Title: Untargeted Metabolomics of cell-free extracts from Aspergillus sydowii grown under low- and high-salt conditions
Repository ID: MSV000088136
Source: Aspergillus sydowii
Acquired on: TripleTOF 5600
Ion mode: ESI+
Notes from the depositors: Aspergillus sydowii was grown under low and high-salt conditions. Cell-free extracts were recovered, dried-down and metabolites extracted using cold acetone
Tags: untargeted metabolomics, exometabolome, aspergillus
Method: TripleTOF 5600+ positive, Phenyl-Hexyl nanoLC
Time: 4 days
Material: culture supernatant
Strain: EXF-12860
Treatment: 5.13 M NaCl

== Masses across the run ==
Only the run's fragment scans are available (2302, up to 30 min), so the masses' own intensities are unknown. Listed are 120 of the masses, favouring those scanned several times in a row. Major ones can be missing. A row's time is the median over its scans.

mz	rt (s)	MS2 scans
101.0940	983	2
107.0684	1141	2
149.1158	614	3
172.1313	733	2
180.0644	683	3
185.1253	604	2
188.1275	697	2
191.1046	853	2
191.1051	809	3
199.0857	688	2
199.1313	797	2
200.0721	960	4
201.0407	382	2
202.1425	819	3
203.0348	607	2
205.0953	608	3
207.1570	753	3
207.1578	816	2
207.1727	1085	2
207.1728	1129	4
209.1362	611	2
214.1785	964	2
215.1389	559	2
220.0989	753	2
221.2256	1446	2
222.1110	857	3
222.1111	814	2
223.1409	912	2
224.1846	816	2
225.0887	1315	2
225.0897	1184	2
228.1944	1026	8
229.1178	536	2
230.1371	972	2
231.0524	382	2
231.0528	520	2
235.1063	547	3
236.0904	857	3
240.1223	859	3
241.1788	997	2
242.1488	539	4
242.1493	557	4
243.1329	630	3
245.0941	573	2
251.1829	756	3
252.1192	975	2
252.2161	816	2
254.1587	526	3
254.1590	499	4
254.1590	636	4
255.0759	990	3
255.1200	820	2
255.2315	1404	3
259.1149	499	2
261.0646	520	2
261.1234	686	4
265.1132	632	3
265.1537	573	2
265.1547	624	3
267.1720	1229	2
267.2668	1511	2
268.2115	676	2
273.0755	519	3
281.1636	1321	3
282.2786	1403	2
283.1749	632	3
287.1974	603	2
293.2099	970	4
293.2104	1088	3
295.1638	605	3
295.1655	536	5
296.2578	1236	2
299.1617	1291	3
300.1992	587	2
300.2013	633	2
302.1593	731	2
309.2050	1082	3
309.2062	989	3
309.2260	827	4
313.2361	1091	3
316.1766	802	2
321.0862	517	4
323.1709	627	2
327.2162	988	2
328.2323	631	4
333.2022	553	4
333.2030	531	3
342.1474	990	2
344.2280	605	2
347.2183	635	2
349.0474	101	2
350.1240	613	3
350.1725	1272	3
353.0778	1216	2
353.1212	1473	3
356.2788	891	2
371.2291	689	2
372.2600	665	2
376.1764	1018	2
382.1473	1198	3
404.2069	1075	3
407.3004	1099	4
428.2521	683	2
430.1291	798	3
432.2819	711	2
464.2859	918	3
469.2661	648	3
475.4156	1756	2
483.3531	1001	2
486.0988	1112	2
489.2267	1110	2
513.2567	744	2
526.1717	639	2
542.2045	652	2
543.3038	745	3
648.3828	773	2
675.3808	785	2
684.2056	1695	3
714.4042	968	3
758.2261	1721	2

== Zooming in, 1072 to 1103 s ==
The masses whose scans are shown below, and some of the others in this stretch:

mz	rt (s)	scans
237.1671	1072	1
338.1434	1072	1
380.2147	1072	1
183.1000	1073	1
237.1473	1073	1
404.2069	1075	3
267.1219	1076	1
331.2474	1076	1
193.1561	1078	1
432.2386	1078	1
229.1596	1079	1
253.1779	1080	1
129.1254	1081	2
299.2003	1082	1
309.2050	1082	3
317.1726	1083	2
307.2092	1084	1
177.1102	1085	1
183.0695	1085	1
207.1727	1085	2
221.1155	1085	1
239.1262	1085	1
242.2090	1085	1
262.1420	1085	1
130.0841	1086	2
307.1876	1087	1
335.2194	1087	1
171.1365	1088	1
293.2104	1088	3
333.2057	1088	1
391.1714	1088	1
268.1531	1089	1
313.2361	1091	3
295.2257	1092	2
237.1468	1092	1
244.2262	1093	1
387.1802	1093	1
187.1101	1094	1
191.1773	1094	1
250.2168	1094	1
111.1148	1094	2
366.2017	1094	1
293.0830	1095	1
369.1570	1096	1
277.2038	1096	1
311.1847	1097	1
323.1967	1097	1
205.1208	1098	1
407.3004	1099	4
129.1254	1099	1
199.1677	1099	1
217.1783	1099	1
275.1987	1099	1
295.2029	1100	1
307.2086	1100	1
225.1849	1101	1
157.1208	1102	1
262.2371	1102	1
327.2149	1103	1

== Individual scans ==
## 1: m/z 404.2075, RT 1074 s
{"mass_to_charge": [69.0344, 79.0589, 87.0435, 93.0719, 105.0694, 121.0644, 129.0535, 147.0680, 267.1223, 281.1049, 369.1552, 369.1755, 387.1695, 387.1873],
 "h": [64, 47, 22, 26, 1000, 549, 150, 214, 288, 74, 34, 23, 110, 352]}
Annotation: The ion is C22H30NO6+.
Fragment ions: 69.0344 C4H5O+; 105.0694 C8H9+; 121.0644 C8H9O+; 129.0535 C6H9O3+; 267.1223 C14H19O5+ (C8H11NO lost); 281.1049 C14H17O6+ (C8H13N lost)

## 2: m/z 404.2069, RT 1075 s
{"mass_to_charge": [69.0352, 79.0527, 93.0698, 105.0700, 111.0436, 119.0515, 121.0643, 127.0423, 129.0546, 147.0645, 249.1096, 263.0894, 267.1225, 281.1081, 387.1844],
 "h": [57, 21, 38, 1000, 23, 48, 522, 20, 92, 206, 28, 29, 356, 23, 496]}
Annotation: Likely formula C22H26O6 ([M+NH4]+, ion C22H30NO6+).
Fragment ions: 69.0352 C4H5O+; 105.0700 C8H9+; 121.0643 C8H9O+; 129.0546 C6H9O3+; 147.0645 C6H11O4+; 267.1225 C14H19O5+ (C8H11NO lost); 387.1844 C22H27O6+ (NH3 lost)
Possible structures for C22H26O6 [M+NH4]+ (probability): Cc1ccc(C2OC3COC(c4ccc(C)cc4)OC3C(C(O)CO)O2)cc1 47%; Cc1cccc(C2OC3COC(c4cccc(C)c4)OC3C(C(O)CO)O2)c1 6%; Cc1ccccc1C1OC2COC(c3ccccc3C)OC2C(C(O)CO)O1 5%; Cc1ccc(C2OCC(C3OC(c4ccc(C)cc4)OC3C(O)CO)O2)cc1 4%; not listed 38%

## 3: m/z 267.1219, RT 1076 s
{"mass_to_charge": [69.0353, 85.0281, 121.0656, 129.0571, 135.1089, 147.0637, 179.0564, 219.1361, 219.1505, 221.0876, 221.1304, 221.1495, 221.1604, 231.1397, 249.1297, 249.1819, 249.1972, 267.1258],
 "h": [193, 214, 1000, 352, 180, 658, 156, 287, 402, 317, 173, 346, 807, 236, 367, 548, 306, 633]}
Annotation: Ion formula probably C14H19O5+. Another ion of the same compound would help confirm this.

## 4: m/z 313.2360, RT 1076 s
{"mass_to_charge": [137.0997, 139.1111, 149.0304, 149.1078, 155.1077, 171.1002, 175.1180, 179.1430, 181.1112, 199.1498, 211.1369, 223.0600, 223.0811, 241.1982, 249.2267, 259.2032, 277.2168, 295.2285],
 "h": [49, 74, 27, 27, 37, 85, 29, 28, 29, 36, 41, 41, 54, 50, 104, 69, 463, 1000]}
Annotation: Ion formula probably C18H33O4+. Another ion of the same compound would help confirm this.
Fragment ions: 139.1111 C9H15O+ (C9H18O3 lost); 171.1002 C9H15O3+ (C9H18O lost); 241.1982 C18H25+; 259.2032 C18H27O+ (3 H2O lost); 277.2168 C18H29O2+ (2 H2O lost); 295.2285 C18H31O3+ (H2O lost)

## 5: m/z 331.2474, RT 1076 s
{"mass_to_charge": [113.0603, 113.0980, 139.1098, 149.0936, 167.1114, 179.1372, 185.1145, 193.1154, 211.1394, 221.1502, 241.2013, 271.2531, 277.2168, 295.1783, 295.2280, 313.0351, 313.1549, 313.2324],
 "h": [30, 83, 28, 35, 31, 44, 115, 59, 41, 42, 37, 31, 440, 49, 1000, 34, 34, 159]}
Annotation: Likely formula C18H34O5 ([M+H]+, ion C18H35O5+).
Fragment ions: 113.0980 C7H13O+; 277.2168 C18H29O2+ (3 H2O lost); 295.2280 C18H31O3+ (2 H2O lost)

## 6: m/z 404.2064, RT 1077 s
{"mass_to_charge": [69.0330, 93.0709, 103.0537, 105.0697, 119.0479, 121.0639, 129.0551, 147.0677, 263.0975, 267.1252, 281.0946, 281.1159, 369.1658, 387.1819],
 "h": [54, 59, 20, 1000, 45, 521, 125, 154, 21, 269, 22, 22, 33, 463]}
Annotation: Likely formula C22H26O6 ([M+NH4]+, ion C22H30NO6+).
Fragment ions: 69.0330 C4H5O+; 93.0709 C7H9+; 105.0697 C8H9+; 119.0479 C8H7O+; 121.0639 C8H9O+; 129.0551 C6H9O3+; 267.1252 C14H19O5+ (C8H11NO lost); 387.1819 C22H27O6+ (NH3 lost)
Possible structures for C22H26O6 [M+NH4]+ (probability): Cc1ccc(C2OC3COC(c4ccc(C)cc4)OC3C(C(O)CO)O2)cc1 47%; Cc1cccc(C2OC3COC(c4cccc(C)c4)OC3C(C(O)CO)O2)c1 6%; Cc1ccccc1C1OC2COC(c3ccccc3C)OC2C(C(O)CO)O1 5%; Cc1ccc(C2OCC(C3OC(c4ccc(C)cc4)OC3C(O)CO)O2)cc1 4%; not listed 38%

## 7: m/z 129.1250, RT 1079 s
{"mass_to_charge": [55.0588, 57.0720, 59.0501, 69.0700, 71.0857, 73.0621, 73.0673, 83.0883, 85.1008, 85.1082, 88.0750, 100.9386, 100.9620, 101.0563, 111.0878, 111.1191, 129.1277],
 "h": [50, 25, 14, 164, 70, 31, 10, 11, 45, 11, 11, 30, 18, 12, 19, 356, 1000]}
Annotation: The ion is C8H17O+.

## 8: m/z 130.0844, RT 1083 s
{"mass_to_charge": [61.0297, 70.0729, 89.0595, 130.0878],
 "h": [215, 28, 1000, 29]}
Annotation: The ion is C6H12NO2+.
Fragment ions: 61.0297 C2H5O2+ (C4H7N lost); 89.0595 C4H9O2+ (C2H3N lost); 130.0878 C6H12NO2+ (precursor)

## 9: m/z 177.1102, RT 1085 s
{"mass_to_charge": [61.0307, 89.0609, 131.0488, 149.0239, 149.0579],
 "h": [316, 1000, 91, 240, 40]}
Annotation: The ion is C8H17O4+.
Fragment ions: 89.0609 C4H9O2+ (C4H8O2 lost)

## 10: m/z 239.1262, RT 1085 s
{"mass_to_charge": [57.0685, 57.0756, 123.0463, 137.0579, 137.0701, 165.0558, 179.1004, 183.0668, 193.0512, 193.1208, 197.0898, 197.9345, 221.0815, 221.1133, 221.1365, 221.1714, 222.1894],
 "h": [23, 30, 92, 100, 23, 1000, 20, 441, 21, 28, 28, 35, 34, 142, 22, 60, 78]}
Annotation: Likely formula C13H18O4 ([M+H]+, ion C13H19O4+).
Fragment ions: 165.0558 C9H9O3+ (C4H10O lost); 183.0668 C9H11O4+ (C4H8 lost)

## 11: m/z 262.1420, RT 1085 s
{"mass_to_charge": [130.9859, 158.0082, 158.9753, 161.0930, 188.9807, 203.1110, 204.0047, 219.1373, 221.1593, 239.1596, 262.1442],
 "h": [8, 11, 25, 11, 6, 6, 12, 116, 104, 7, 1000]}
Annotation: Ion formula probably C15H20NO3+.

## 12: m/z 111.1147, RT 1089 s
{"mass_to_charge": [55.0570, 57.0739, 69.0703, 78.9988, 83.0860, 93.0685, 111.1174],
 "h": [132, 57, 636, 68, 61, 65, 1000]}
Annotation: Ion formula probably C8H15+.
Fragment ions: 69.0703 C5H9+ (C3H6 lost); 83.0860 C6H11+ (C2H4 lost); 111.1174 C8H15+ (precursor)

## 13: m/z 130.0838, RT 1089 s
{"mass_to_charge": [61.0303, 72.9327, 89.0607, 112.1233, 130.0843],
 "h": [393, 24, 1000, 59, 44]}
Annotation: The ion is C6H12NO2+.
Fragment ions: 61.0303 C2H5O2+ (C4H7N lost); 89.0607 C4H9O2+ (C2H3N lost)

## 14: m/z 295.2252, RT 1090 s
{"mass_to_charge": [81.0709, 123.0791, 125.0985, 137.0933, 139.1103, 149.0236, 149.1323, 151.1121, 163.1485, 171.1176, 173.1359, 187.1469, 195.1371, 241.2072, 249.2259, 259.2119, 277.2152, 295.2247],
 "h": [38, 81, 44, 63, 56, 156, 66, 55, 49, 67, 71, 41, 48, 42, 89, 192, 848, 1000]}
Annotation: The ion is C18H31O3+.
Fragment ions: 81.0709 C6H9+; 123.0791 C8H11O+ (C10H20O2 lost); 139.1103 C9H15O+ (C9H16O2 lost); 149.1323 C11H17+ (C7H14O3 lost); 151.1121 C10H15O+ (C8H16O2 lost); 163.1485 C12H19+ (C6H12O3 lost); 195.1371 C12H19O2+ (C6H12O lost); 277.2152 C18H29O2+ (H2O lost); 295.2247 C18H31O3+ (precursor)

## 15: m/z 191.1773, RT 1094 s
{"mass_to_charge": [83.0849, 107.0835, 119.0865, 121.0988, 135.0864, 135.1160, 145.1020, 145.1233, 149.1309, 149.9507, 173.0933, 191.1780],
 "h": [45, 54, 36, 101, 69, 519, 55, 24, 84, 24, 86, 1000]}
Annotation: Ion formula probably C14H23+. May be an in-source fragment.
Fragment ions: 83.0849 C6H11+ (C8H12 lost); 119.0865 C9H11+ (C5H12 lost); 135.1160 C10H15+ (C4H8 lost); 149.1309 C11H17+ (C3H6 lost); 191.1780 C14H23+ (precursor)

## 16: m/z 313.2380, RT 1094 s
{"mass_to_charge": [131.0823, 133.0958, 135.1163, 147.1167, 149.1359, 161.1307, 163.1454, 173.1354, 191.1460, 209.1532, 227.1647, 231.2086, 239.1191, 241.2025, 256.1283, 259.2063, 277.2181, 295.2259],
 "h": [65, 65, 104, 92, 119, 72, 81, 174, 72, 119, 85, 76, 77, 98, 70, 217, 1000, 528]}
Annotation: The ion is C18H33O4+.
Fragment ions: 135.1163 C10H15+ (C8H18O4 lost); 147.1167 C11H15+; 209.1532 C13H21O2+ (C5H12O2 lost); 227.1647 C13H23O3+ (C5H10O lost); 231.2086 C17H27+; 259.2063 C18H27O+ (3 H2O lost); 277.2181 C18H29O2+ (2 H2O lost); 295.2259 C18H31O3+ (H2O lost)

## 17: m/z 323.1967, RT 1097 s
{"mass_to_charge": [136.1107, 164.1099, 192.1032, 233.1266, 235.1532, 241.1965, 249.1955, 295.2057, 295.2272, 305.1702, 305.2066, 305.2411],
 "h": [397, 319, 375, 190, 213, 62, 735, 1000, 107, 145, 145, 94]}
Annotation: The ion is C17H27N2O4+.

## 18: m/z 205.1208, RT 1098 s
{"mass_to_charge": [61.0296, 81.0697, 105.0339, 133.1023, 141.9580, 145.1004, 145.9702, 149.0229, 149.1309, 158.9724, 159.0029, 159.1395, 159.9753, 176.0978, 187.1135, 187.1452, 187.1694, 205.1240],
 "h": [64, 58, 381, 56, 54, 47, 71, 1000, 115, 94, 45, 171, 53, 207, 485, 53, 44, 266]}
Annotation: Ion formula probably C13H17O2+.

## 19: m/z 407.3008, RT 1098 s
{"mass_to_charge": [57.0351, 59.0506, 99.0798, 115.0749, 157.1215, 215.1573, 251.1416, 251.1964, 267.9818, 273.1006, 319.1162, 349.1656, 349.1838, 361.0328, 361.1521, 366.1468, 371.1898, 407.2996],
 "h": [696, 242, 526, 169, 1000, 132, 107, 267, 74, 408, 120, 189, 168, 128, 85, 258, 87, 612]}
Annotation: Likely formula C21H42O7 ([M+H]+, ion C21H43O7+). Likely class: Organooxygen compounds. A better scan would help confirm this.
Fragment ions: 57.0351 C3H5O+; 59.0506 C3H7O+; 99.0798 C6H11O+; 115.0749 C6H11O2+; 157.1215 C9H17O2+; 407.2996 C21H43O7+ (precursor)
Possible structures (probability): C=CCOCC(C)OCC(C)OCC(C)OCC(C)OCC(C)OCC(C)O as [M+H]+ 36%; PPG (7), CC(O)COC(C)COC(C)COC(C)COC(C)COC(C)COC(C)CO as [M+H-H2O]+ 12%; C=CCOC(C)COC(C)COC(C)COC(C)COC(C)COC(C)CO as [M+H]+ (in silico) 4%; not listed 48%

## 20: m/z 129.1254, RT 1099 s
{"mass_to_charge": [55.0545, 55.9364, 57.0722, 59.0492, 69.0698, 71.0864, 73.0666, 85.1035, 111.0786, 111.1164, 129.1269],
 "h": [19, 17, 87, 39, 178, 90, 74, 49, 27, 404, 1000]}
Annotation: The ion is C8H17O+.
Fragment ions: 55.0545 C4H7+ (C4H10O lost); 59.0492 C3H7O+ (C5H10 lost); 69.0698 C5H9+ (C3H8O lost); 71.0864 C5H11+ (C3H6O lost); 73.0666 C4H9O+ (C4H8 lost); 111.1164 C8H15+ (H2O lost); 129.1269 C8H17O+ (precursor)

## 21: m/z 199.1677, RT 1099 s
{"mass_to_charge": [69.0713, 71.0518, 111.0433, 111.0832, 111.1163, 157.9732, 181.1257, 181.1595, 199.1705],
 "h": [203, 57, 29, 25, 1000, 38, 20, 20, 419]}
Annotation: The ion is C12H23O2+.
Fragment ions: 69.0713 C5H9+ (C7H14O2 lost); 111.1163 C8H15+ (C4H8O2 lost); 199.1705 C12H23O2+ (precursor)

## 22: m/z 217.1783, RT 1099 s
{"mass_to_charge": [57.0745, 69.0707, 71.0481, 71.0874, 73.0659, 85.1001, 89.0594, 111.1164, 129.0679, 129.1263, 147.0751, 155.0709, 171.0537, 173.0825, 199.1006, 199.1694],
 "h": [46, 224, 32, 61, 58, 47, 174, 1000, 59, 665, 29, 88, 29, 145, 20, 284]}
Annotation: Likely formula C12H24O3 ([M+H]+, ion C12H25O3+).
Fragment ions: 69.0707 C5H9+ (C7H16O3 lost); 71.0874 C5H11+ (C7H14O3 lost); 73.0659 C4H9O+ (C8H16O2 lost); 85.1001 C6H13+ (C6H12O3 lost); 111.1164 C8H15+ (C4H10O3 lost); 129.1263 C8H17O+ (C4H8O2 lost); 199.1694 C12H23O2+ (H2O lost)
Possible structures for C12H24O3 [M+H]+ (probability): CC(C)C(=O)OCC(C)(C)C(O)C(C)C 20%; 3-hydroxy-2,4,4-trimethylpentyl 2-methylpropanoate, CC(C)C(=O)OCC(C)C(O)C(C)(C)C 3%; Propanoic acid, 2-methyl-, 2-ethyl-3-hydroxyhexyl ester, CCCC(O)C(CC)COC(=O)C(C)C 3%; not listed 74%

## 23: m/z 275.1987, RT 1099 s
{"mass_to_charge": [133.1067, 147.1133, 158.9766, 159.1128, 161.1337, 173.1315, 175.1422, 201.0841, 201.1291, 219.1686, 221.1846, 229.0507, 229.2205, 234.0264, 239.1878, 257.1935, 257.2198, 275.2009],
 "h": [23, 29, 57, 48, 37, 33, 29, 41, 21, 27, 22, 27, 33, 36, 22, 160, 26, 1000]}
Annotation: Ion formula probably C18H27O2+. A better scan would help confirm this.

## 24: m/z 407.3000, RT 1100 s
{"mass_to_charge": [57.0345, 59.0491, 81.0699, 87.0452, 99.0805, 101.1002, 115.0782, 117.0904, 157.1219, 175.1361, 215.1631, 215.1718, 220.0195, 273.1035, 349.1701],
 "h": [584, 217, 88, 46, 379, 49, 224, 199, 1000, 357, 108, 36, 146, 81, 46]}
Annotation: Likely formula C21H42O7 ([M+H]+, ion C21H43O7+). Likely class: Organooxygen compounds.
Fragment ions: 57.0345 C3H5O+; 59.0491 C3H7O+; 81.0699 C6H9+; 87.0452 C4H7O2+; 99.0805 C6H11O+; 117.0904 C6H13O2+; 157.1219 C9H17O2+; 215.1631 C12H23O3+ (C9H20O4 lost)
Possible structures (probability): C=CCOCC(C)OCC(C)OCC(C)OCC(C)OCC(C)OCC(C)O as [M+H]+ 45%; PPG (7), CC(O)COC(C)COC(C)COC(C)COC(C)COC(C)COC(C)CO as [M+H-H2O]+ 15%; C=CCOC(C)COC(C)COC(C)COC(C)COC(C)COC(C)CO as [M+H]+ (in silico) 4%; not listed 36%

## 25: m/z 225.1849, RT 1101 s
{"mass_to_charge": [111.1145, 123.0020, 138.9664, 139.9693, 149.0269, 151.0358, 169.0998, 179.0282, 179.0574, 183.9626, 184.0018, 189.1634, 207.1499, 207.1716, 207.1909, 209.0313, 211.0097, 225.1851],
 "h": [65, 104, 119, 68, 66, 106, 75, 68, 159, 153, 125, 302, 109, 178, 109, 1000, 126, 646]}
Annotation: Ion formula probably C14H25O2+. Another ion of the same compound would help confirm this.

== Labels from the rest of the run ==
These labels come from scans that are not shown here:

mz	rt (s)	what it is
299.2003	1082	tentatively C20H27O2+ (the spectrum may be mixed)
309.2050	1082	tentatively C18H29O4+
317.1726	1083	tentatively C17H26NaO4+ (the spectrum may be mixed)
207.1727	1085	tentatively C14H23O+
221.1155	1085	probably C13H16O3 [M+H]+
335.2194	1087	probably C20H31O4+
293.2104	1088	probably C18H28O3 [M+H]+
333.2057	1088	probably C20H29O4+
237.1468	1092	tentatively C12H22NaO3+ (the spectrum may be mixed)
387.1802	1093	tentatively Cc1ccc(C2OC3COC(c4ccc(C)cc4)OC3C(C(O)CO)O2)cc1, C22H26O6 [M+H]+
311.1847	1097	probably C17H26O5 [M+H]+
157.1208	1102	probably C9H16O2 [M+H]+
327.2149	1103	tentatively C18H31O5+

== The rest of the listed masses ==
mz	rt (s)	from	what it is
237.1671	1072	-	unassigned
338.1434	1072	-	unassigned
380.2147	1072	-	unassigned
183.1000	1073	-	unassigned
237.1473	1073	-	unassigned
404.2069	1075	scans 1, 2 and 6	probably C22H26O6 [M+NH4]+
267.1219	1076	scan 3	tentatively C14H19O5+
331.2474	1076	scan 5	probably C18H34O5 [M+H]+
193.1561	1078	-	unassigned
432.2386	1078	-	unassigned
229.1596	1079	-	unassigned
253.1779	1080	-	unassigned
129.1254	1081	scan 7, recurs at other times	probably C8H17O+ (perhaps background, or a peak's tail)
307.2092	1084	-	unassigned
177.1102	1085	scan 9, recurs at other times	C8H17O4+ (perhaps background, or a peak's tail)
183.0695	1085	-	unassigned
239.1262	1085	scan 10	probably C13H18O4 [M+H]+
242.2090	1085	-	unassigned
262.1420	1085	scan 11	tentatively C15H20NO3+
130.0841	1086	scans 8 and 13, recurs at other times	C6H12NO2+ (perhaps background, or a peak's tail)
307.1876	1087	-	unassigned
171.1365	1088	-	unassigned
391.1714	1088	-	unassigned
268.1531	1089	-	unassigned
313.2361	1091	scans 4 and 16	tentatively C18H33O4+
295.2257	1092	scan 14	C18H31O3+
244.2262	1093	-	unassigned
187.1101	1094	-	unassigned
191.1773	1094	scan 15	tentatively C14H23+
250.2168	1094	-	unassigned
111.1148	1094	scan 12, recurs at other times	tentatively C8H15+ (perhaps background, or a peak's tail)
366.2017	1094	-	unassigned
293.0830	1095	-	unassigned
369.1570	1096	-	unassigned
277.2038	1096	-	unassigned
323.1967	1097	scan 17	probably C17H27N2O4+
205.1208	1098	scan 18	tentatively C13H17O2+
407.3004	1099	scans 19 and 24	probably C21H42O7 [M+H]+
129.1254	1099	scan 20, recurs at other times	C8H17O+ (perhaps background, or a peak's tail)
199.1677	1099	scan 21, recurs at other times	C12H23O2+ (perhaps background, or a peak's tail)
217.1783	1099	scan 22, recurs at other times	probably C12H24O3 [M+H]+ (perhaps background, or a peak's tail)
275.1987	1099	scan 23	tentatively C18H27O2+
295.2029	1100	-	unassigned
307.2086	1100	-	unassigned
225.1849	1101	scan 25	tentatively C14H25O2+
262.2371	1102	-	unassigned